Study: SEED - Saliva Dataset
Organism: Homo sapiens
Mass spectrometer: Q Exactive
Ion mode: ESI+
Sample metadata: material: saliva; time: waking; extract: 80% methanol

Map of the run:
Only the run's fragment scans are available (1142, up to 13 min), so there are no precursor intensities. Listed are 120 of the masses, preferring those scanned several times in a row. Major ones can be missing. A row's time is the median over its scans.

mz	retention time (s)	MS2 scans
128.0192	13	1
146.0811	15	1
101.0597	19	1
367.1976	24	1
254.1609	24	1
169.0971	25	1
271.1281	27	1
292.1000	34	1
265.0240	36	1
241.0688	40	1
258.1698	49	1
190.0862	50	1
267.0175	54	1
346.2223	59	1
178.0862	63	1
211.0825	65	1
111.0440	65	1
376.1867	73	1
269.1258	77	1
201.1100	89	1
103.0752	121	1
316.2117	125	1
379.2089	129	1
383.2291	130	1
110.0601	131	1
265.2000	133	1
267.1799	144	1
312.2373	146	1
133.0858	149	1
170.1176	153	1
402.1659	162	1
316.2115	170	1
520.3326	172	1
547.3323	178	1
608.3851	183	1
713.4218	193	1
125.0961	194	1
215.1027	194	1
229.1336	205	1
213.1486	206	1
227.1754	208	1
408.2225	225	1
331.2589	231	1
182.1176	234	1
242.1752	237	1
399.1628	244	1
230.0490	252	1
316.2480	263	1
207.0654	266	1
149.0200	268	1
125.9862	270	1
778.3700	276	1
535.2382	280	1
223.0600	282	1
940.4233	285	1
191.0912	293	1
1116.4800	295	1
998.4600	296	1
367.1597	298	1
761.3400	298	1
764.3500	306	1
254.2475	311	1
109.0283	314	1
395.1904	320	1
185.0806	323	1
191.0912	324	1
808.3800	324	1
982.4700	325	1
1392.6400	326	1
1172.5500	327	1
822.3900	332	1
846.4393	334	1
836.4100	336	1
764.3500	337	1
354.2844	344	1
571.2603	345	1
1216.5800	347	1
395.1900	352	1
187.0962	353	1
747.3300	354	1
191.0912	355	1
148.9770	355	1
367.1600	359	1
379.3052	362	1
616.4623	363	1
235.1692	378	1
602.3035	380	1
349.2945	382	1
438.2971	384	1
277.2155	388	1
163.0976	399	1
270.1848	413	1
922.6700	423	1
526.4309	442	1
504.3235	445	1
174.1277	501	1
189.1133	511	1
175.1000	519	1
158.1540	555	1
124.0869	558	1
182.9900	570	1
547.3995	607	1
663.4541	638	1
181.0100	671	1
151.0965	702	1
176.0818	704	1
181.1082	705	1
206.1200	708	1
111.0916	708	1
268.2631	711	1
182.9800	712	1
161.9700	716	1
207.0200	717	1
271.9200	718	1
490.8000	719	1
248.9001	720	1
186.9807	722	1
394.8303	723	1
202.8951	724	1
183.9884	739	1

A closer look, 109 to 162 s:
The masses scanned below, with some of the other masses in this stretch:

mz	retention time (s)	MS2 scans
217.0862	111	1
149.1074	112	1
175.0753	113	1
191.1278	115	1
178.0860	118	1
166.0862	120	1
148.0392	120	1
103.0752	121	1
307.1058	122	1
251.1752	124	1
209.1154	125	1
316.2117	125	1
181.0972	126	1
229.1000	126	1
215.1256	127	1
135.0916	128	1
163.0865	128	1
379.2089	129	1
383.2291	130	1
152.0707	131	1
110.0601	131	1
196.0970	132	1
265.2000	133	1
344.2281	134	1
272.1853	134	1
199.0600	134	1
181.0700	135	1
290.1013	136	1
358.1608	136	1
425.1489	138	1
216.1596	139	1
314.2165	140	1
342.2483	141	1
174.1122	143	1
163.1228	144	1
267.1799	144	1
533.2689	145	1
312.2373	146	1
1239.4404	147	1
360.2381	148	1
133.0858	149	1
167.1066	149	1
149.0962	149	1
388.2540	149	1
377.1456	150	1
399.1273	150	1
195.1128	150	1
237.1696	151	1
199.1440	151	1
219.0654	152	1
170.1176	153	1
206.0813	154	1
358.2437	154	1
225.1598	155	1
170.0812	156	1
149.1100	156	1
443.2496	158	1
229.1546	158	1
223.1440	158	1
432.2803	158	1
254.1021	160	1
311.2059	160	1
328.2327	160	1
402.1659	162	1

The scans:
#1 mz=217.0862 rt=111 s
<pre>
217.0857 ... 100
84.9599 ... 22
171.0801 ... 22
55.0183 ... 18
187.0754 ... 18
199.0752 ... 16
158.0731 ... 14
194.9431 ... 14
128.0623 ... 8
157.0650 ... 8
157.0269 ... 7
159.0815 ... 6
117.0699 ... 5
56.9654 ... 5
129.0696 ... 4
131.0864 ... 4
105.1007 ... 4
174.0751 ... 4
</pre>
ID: Likely formula C13H12O3 ([M+H]+, ion C13H13O3+). Estimated probability 0.75.
Ranked candidates for C13H12O3 [M+H]+:
Nepodin, CC(=O)c1c(C)cc2cccc(O)c2c1O (13%)
3-[4-hydroxy-3-[(E)-3-oxobut-1-enyl]phenyl]prop-2-enal, CC(=O)C=Cc1cc(C=CC=O)ccc1O (5%)
other (82%)
Peak formulas, by exact mass:
m/z 55.0183 C3H3O+
m/z 117.0699 C9H9+
m/z 128.0623 C10H8+•
m/z 129.0696 C10H9+
m/z 131.0864 C10H11+
m/z 157.0650 C11H9O+
m/z 158.0731 C11H10O+•
m/z 171.0801 C12H11O+
m/z 187.0754 C12H11O2+
m/z 199.0752 C13H11O2+
m/z 217.0857 C13H13O3+ precursor

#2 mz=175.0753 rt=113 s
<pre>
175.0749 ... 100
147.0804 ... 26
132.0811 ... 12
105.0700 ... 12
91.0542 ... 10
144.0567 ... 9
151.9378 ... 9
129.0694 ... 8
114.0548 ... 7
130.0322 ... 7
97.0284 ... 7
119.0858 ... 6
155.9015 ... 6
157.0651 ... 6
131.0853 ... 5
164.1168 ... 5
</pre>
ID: The ion is C11H11O2+. Estimated probability 0.99.
Peak formulas, by exact mass:
m/z 91.0542 C7H7+
m/z 97.0284 C5H5O2+
m/z 105.0700 C8H9+
m/z 119.0858 C9H11+
m/z 129.0694 C10H9+
m/z 131.0853 C10H11+
m/z 144.0567 C10H8O+•
m/z 147.0804 C10H11O+
m/z 157.0651 C11H9O+
m/z 175.0749 C11H11O2+ precursor

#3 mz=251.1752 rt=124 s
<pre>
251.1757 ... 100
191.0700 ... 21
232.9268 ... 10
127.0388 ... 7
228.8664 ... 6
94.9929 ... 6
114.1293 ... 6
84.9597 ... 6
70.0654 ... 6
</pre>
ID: Best ion formula, uncertain: C14H23N2O2+. Another ion of the same compound would help confirm this.

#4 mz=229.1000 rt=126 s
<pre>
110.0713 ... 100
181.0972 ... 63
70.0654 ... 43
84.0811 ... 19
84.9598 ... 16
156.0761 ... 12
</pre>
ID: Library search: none. Formula: undetermined. Mass differences fit CH4S to 181.0972. Fragments with one fitting formula: 84.0811 C5H10N+, 70.0654 C4H8N+. Often a marker: 84.0811 (lysine or pipecolate immonium), 70.0654 (proline immonium); isomers are possible.

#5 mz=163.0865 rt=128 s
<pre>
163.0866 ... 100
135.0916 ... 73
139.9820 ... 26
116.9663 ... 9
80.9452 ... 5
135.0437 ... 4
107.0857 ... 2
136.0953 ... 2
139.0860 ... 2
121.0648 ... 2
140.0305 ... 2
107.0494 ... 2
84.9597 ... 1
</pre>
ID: The ion is C9H11N2O+. Estimated probability 0.99.
Peak formulas, by exact mass:
m/z 135.0916 C8H11N2+
m/z 163.0866 C9H11N2O+ precursor

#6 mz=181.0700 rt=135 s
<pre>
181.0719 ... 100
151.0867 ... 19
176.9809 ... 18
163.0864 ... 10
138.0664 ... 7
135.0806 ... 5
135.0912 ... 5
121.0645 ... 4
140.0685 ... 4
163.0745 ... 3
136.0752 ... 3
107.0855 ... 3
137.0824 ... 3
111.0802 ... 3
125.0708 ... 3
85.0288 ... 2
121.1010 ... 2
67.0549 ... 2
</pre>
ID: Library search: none. Formula: undetermined. Fragments with one fitting formula: 135.0806 C9H11O+, 125.0708 C6H9N2O+, 121.1010 C9H13+, 111.0802 C7H11O+, 107.0855 C8H11+.

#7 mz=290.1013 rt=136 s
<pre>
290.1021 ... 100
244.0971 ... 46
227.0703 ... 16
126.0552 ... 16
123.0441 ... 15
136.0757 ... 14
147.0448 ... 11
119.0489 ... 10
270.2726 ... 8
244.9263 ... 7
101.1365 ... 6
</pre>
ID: Likely formula C15H15NO5 ([M+H]+, ion C15H16NO5+). Estimated probability 0.92. Class: Carboxylic acids and derivatives.
Ranked candidates for C15H15NO5 [M+H]+:
O=C(O)C(Cc1ccc(O)cc1)Nc1ccc(O)c(O)c1 (in silico) (12%)
Cc1occc1C(=O)NC(Cc1ccc(O)cc1)C(=O)O (4%)
other (84%)
Peak formulas, by exact mass:
m/z 119.0489 C8H7O+
m/z 123.0441 C7H7O2+
m/z 126.0552 C6H8NO2+
m/z 136.0757 C8H10NO+
m/z 147.0448 C9H7O2+
m/z 227.0703 C14H11O3+
m/z 244.0971 C14H14NO3+
m/z 290.1021 C15H16NO5+ precursor

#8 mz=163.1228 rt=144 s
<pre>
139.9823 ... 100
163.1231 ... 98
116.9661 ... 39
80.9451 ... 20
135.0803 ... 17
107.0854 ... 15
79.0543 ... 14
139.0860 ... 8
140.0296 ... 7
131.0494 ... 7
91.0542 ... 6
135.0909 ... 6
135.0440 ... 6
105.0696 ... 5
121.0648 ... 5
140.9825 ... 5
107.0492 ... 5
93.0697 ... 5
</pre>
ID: The ion is C10H15N2+. Another ion of the same compound would help confirm this.

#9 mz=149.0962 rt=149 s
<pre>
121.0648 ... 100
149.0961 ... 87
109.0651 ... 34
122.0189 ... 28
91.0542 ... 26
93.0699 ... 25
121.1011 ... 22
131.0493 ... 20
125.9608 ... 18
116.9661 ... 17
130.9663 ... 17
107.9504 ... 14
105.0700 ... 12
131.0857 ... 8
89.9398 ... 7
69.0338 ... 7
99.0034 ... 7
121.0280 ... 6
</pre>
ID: The ion is C10H13O+. Estimated probability 1.00.
Peak formulas, by exact mass:
m/z 69.0338 C4H5O+
m/z 91.0542 C7H7+
m/z 93.0699 C7H9+
m/z 105.0700 C8H9+
m/z 109.0651 C7H9O+
m/z 121.0648 C8H9O+
m/z 121.1011 C9H13+
m/z 131.0857 C10H11+
m/z 149.0961 C10H13O+ precursor

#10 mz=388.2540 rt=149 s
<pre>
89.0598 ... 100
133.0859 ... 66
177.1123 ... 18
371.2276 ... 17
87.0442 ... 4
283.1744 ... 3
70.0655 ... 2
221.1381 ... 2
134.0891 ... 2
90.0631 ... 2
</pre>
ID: [M+NH4]+ of C16H34O9: Octaethylene glycol, OCCOCCOCCOCCOCCOCCOCCOCCO. Estimated probability 0.90. Class: Organooxygen compounds.
Ranked candidates for C16H34O9 [M+NH4]+:
Octaethylene glycol, OCCOCCOCCOCCOCCOCCOCCOCCO (90%)
other (10%)
Peak formulas, by exact mass:
m/z 87.0442 C4H7O2+
m/z 89.0598 C4H9O2+ (*CCOCCO)
m/z 133.0859 C6H13O3+ (*CCOCCOCCO)
m/z 177.1123 C8H17O4+ (*CCOCCOCCOCCO)
m/z 371.2276 C16H35O9+

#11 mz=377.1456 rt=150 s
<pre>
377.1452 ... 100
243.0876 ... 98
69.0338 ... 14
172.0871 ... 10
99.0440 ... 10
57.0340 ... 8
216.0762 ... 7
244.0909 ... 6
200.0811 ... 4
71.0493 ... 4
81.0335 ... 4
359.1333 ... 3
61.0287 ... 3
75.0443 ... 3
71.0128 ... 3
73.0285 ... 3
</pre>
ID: Riboflavin, C17H20N4O6, [M+H]+, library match (level 2). SMILES Cc1cc2nc3c(O)nc(=O)nc-3n(CC(O)C(O)C(O)CO)c2cc1C. (Organoheterocyclic compounds / Pteridines and derivatives).
Peak formulas, by exact mass:
m/z 57.0340 C3H5O+
m/z 61.0287 C2H5O2+
m/z 69.0338 C4H5O+
m/z 71.0128 C3H3O2+
m/z 71.0493 C4H7O+
m/z 73.0285 C3H5O2+
m/z 75.0443 C3H7O2+
m/z 81.0335 C5H5O+
m/z 99.0440 C5H7O2+
m/z 172.0871 C10H10N3+
m/z 200.0811 C11H10N3O+
m/z 216.0762 C11H10N3O2+
m/z 243.0876 C12H11N4O2+ (*n1c2nc(=O)nc(O)c-2nc2cc(C)c(C)cc21)
m/z 377.1452 C17H21N4O6+ precursor

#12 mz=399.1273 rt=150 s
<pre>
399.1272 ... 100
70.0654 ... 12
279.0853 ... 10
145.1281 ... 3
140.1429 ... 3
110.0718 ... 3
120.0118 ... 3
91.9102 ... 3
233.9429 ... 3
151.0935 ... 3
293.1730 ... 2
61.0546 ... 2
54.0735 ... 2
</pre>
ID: Comes out with scan 11, and the two masses fit one molecule, C17H20N4O6, as [M+H]+ there and [M+Na]+ here. [M+Na]+ of C17H20N4O6; best candidate, uncertain: Riboflavin, Cc1cc2nc3c(=O)[nH]c(=O)nc-3n(CC(O)C(O)C(O)CO)c2cc1C. Estimated probability 0.58. Class: Pteridines and derivatives. Another ion of the same compound would help confirm this.
Peak formulas, by exact mass:
m/z 70.0654 C4H8N+
m/z 110.0718 C5H8N3+
m/z 399.1272 C17H20N4NaO6+ precursor

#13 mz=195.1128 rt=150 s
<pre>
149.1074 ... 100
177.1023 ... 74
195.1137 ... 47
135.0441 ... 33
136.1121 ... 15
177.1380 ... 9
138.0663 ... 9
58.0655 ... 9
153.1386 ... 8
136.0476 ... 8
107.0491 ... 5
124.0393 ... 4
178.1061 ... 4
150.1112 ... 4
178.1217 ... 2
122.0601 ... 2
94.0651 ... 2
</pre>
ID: The ion is C10H15N2O2+. Estimated probability 0.99.
Ranked candidates for C10H14N2O2 [M+H]+:
3-ethyl-4-(1H-imidazol-5-ylmethyl)oxolan-2-one, CCC1C(=O)OCC1Cc1cnc[nH]1 (11%)
Laccarin, CC(O)=C1C(O)=NC2C1=NCCC2C (7%)
3-(4,5,6,7-tetrahydro-1H-benzimidazol-2-yl)propanoic acid, O=C(O)CCc1nc2c([nH]1)CCCC2 (4%)
other (78%)
Peak formulas, by exact mass:
m/z 58.0655 C3H8N+
m/z 107.0491 C7H7O+
m/z 124.0393 C6H6NO2+
m/z 135.0441 C8H7O2+
m/z 136.1121 C9H14N+
m/z 149.1074 C9H13N2+
m/z 177.1023 C10H13N2O+
m/z 195.1137 C10H15N2O2+ precursor

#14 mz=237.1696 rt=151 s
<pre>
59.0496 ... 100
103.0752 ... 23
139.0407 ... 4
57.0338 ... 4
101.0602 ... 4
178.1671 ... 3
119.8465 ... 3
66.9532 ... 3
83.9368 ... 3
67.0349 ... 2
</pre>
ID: Likely formula C11H24O5 ([M+H]+, ion C11H25O5+). Estimated probability 0.98. Class: Organooxygen compounds.
Peak formulas, by exact mass:
m/z 57.0338 C3H5O+
m/z 59.0496 C3H7O+
m/z 103.0752 C5H11O2+

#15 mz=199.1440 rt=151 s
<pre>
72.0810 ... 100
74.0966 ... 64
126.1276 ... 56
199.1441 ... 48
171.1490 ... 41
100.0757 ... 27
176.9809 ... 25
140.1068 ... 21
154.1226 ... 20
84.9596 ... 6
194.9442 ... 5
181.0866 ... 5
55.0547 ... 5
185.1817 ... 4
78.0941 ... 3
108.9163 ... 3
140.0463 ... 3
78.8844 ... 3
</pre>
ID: The ion is C10H19N2O2+. Estimated probability 1.00.
Ranked candidates for C10H18N2O2 [M+H]+:
3,6-Diisopropylpiperazine-2,5-dione, CC(C)C1NC(=O)C(C(C)C)NC1=O (16%)
other (84%)
Peak formulas, by exact mass:
m/z 55.0547 C4H7+
m/z 72.0810 C4H10N+
m/z 74.0966 C4H12N+
m/z 100.0757 C5H10NO+
m/z 126.1276 C8H16N+
m/z 140.1068 C8H14NO+
m/z 154.1226 C9H16NO+
m/z 171.1490 C9H19N2O+
m/z 199.1441 C10H19N2O2+ precursor

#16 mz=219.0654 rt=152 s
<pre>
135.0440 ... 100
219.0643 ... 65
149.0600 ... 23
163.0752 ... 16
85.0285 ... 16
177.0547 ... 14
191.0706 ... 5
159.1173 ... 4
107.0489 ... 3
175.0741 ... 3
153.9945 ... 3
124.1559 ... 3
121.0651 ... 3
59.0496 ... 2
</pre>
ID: Likely formula C12H10O4 ([M+H]+, ion C12H11O4+). Estimated probability 0.74.
Peak formulas, by exact mass:
m/z 85.0285 C4H5O2+
m/z 135.0440 C8H7O2+
m/z 149.0600 C9H9O2+
m/z 163.0752 C10H11O2+
m/z 177.0547 C10H9O3+
m/z 191.0706 C11H11O3+
m/z 219.0643 C12H11O4+ precursor

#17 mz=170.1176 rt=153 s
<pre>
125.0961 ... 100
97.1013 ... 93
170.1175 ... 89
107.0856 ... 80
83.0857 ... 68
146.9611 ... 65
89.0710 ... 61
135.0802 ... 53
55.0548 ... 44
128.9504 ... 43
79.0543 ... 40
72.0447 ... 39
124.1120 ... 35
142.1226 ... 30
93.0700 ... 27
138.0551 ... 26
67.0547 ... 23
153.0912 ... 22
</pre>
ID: The ion is C9H16NO2+. Estimated probability 1.00.
Peak formulas, by exact mass:
m/z 55.0548 C4H7+
m/z 67.0547 C5H7+
m/z 72.0447 C3H6NO+
m/z 79.0543 C6H7+
m/z 83.0857 C6H11+
m/z 93.0700 C7H9+
m/z 97.1013 C7H13+
m/z 107.0856 C8H11+
m/z 124.1120 C8H14N+
m/z 125.0961 C8H13O+
m/z 135.0802 C9H11O+
m/z 142.1226 C8H16NO+
m/z 153.0912 C9H13O2+
m/z 170.1175 C9H16NO2+ precursor

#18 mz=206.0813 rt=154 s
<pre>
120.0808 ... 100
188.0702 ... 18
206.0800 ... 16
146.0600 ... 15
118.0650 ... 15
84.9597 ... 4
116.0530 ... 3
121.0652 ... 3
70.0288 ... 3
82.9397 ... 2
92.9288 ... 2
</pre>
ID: The ion is C11H12NO3+. Estimated probability 1.00.
Peak formulas, by exact mass:
m/z 118.0650 C8H8N+
m/z 120.0808 C8H10N+
m/z 146.0600 C9H8NO+
m/z 188.0702 C11H10NO2+
m/z 206.0800 C11H12NO3+ precursor

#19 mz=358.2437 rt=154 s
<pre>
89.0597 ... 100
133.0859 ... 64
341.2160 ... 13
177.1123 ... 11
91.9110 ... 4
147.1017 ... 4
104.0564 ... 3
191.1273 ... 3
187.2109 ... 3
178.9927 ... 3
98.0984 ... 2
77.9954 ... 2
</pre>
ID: Likely formula C15H32O8 ([M+NH4]+, ion C15H36NO8+). Estimated probability 0.99. Class: Organooxygen compounds.
Peak formulas, by exact mass:
m/z 89.0597 C4H9O2+
m/z 133.0859 C6H13O3+
m/z 177.1123 C8H17O4+
m/z 341.2160 C15H33O8+

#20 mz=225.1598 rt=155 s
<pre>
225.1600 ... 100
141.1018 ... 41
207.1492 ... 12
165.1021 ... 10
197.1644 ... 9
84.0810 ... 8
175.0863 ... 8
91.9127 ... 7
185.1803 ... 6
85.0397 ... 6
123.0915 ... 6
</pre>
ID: The ion is C12H21N2O2+. Estimated probability 0.92.
Peak formulas, by exact mass:
m/z 84.0810 C5H10N+
m/z 85.0397 C3H5N2O+
m/z 123.0915 C7H11N2+
m/z 141.1018 C7H13N2O+
m/z 165.1021 C9H13N2O+
m/z 197.1644 C11H21N2O+
m/z 207.1492 C12H19N2O+
m/z 225.1600 C12H21N2O2+ precursor

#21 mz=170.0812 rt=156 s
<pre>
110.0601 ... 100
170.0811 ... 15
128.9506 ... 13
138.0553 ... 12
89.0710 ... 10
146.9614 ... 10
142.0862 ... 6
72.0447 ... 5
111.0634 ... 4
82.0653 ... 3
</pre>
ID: The ion is C8H12NO3+. Estimated probability 1.00.
Peak formulas, by exact mass:
m/z 72.0447 C3H6NO+
m/z 110.0601 C6H8NO+
m/z 138.0553 C7H8NO2+
m/z 142.0862 C7H12NO2+
m/z 170.0811 C8H12NO3+ precursor

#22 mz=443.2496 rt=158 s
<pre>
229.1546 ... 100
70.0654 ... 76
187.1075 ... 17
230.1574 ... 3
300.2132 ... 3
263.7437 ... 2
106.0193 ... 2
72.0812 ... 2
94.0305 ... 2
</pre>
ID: Likely formula C20H34N4O7 ([M+H]+, ion C20H35N4O7+). Estimated probability 1.00.
Ranked candidates for C20H34N4O7 [M+H]+:
CC(C)CC(NC(=O)C1CCCN1C(=O)C(NC(=O)C(N)CC(=O)O)C(C)C)C(=O)O (in silico) (7%)
CCC(C)C(NC(=O)C1CCCN1C(=O)C(NC(=O)C(N)CC(=O)O)C(C)C)C(=O)O (in silico) (4%)
other (89%)
Peak formulas, by exact mass:
m/z 70.0654 C4H8N+
m/z 187.1075 C8H15N2O3+
m/z 229.1546 C11H21N2O3+

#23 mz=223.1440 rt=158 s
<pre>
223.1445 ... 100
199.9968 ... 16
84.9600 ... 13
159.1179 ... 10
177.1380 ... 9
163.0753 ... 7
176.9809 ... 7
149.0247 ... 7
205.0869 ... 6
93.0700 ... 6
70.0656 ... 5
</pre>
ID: Best ion formula, uncertain: C12H19N2O2+. The call may need more than this one scan.

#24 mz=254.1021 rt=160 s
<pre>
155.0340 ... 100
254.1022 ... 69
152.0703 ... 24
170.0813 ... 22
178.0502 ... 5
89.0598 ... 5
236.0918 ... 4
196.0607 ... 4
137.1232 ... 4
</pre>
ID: Likely formula C12H15NO5 ([M+H]+, ion C12H16NO5+). Estimated probability 0.75.
Peak formulas, by exact mass:
m/z 89.0598 C4H9O2+
m/z 152.0703 C8H10NO2+
m/z 155.0340 C7H7O4+
m/z 170.0813 C8H12NO3+
m/z 178.0502 C9H8NO3+
m/z 236.0918 C12H14NO4+
m/z 254.1022 C12H16NO5+ precursor

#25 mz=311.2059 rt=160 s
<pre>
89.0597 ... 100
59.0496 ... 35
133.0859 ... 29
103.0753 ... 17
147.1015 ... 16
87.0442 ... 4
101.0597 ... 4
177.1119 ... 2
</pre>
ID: Likely formula C14H30O7 ([M+H]+, ion C14H31O7+). Estimated probability 0.99. Class: Organooxygen compounds.
Ranked candidates for C14H30O7 [M+H]+:
CC(O)COC(C)COCCOCCOCCOCCO (in silico) (8%)
CC(CO)OCC(C)OCCOCCOCCOCCO (in silico) (7%)
CC(O)COCCOCCOCCOCCOCC(C)O (in silico) (3%)
other (82%)
Peak formulas, by exact mass:
m/z 59.0496 C3H7O+
m/z 87.0442 C4H7O2+
m/z 89.0597 C4H9O2+
m/z 103.0753 C5H11O2+
m/z 133.0859 C6H13O3+
m/z 147.1015 C7H15O3+

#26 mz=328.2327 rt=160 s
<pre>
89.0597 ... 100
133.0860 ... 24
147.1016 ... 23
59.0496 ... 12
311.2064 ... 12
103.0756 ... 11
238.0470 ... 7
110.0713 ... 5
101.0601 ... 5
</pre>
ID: Elutes with scan 25, and the two masses fit one molecule, C14H30O7, as [M+H]+ there and [M+NH4]+ here. [M+NH4]+ of C14H30O7; best candidate, uncertain: COCCOCCOCCOCCOCCOCCOC. Estimated probability 0.59. Class: Organooxygen compounds.
Ranked candidates for C14H30O7 [M+NH4]+:
COCCOCCOCCOCCOCCOCCOC (59%)
other (41%)
Peak formulas, by exact mass:
m/z 59.0496 C3H7O+
m/z 89.0597 C4H9O2+
m/z 101.0601 C5H9O2+
m/z 103.0756 C5H11O2+
m/z 133.0860 C6H13O3+
m/z 147.1016 C7H15O3+
m/z 311.2064 C14H31O7+

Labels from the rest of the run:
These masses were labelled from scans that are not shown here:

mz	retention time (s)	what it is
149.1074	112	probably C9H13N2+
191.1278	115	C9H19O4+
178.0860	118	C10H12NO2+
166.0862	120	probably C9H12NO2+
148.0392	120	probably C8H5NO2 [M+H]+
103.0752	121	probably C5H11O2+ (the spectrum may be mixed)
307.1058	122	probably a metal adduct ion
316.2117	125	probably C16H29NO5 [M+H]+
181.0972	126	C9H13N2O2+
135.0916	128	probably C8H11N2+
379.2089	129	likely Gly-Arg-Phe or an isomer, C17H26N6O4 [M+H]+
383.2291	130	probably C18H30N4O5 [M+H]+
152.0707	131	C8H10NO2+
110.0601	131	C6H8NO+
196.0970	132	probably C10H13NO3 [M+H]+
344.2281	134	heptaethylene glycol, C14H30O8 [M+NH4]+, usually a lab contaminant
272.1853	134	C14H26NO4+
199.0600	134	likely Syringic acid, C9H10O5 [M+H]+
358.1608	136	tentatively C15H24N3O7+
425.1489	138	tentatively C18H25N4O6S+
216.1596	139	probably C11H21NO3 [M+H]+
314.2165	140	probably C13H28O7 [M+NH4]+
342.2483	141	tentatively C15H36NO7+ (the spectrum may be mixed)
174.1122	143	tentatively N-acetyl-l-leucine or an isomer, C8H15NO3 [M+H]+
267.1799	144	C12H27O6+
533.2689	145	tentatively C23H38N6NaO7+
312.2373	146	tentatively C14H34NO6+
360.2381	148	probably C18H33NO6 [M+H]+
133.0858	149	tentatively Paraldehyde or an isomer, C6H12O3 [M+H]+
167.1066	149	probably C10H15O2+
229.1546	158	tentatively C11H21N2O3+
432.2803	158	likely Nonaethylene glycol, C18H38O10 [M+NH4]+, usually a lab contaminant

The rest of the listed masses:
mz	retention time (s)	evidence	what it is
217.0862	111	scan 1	probably C13H12O3 [M+H]+
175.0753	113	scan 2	C11H11O2+
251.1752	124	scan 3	tentatively C14H23N2O2+
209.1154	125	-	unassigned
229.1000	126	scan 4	unassigned
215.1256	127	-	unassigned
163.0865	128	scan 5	C9H11N2O+
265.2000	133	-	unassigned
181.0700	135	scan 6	unassigned
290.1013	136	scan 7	probably C15H15NO5 [M+H]+
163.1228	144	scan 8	probably C10H15N2+
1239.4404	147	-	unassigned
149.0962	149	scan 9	C10H13O+
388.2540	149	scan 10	Octaethylene glycol, C16H34O9 [M+NH4]+, usually a lab contaminant
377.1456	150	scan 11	putatively Riboflavin, C17H20N4O6 [M+H]+
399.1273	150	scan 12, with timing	probably [M+Na]+ of the molecule that gives 377.1456 (putatively Riboflavin)
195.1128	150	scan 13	C10H15N2O2+
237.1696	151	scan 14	probably C11H24O5 [M+H]+
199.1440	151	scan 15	C10H19N2O2+
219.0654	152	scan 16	probably C12H10O4 [M+H]+
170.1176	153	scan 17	C9H16NO2+
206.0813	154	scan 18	C11H12NO3+
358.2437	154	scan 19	probably C15H32O8 [M+NH4]+
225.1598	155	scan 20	C12H21N2O2+
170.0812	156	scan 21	C8H12NO3+
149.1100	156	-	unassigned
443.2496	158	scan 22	probably C20H34N4O7 [M+H]+
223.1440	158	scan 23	tentatively C12H19N2O2+
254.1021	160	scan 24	probably C12H15NO5 [M+H]+
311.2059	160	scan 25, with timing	probably [M+H]+ of the molecule that gives 328.2327 (tentatively COCCOCCOCCOCCOCCOCCOC), usually a lab contaminant
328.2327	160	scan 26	tentatively COCCOCCOCCOCCOCCOCCOC, C14H30O7 [M+NH4]+, usually a lab contaminant
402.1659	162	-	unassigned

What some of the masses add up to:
- At 150 s, 2 masses probably come from one molecule, putatively Riboflavin (C17H20N4O6): 377.1456 [M+H]+ and 399.1273 [M+Na]+.
- At 160 s, 2 masses probably come from one molecule, tentatively COCCOCCOCCOCCOCCOCCOC (C14H30O7), usually a lab contaminant: 328.2327 [M+NH4]+ and 311.2059 [M+H]+.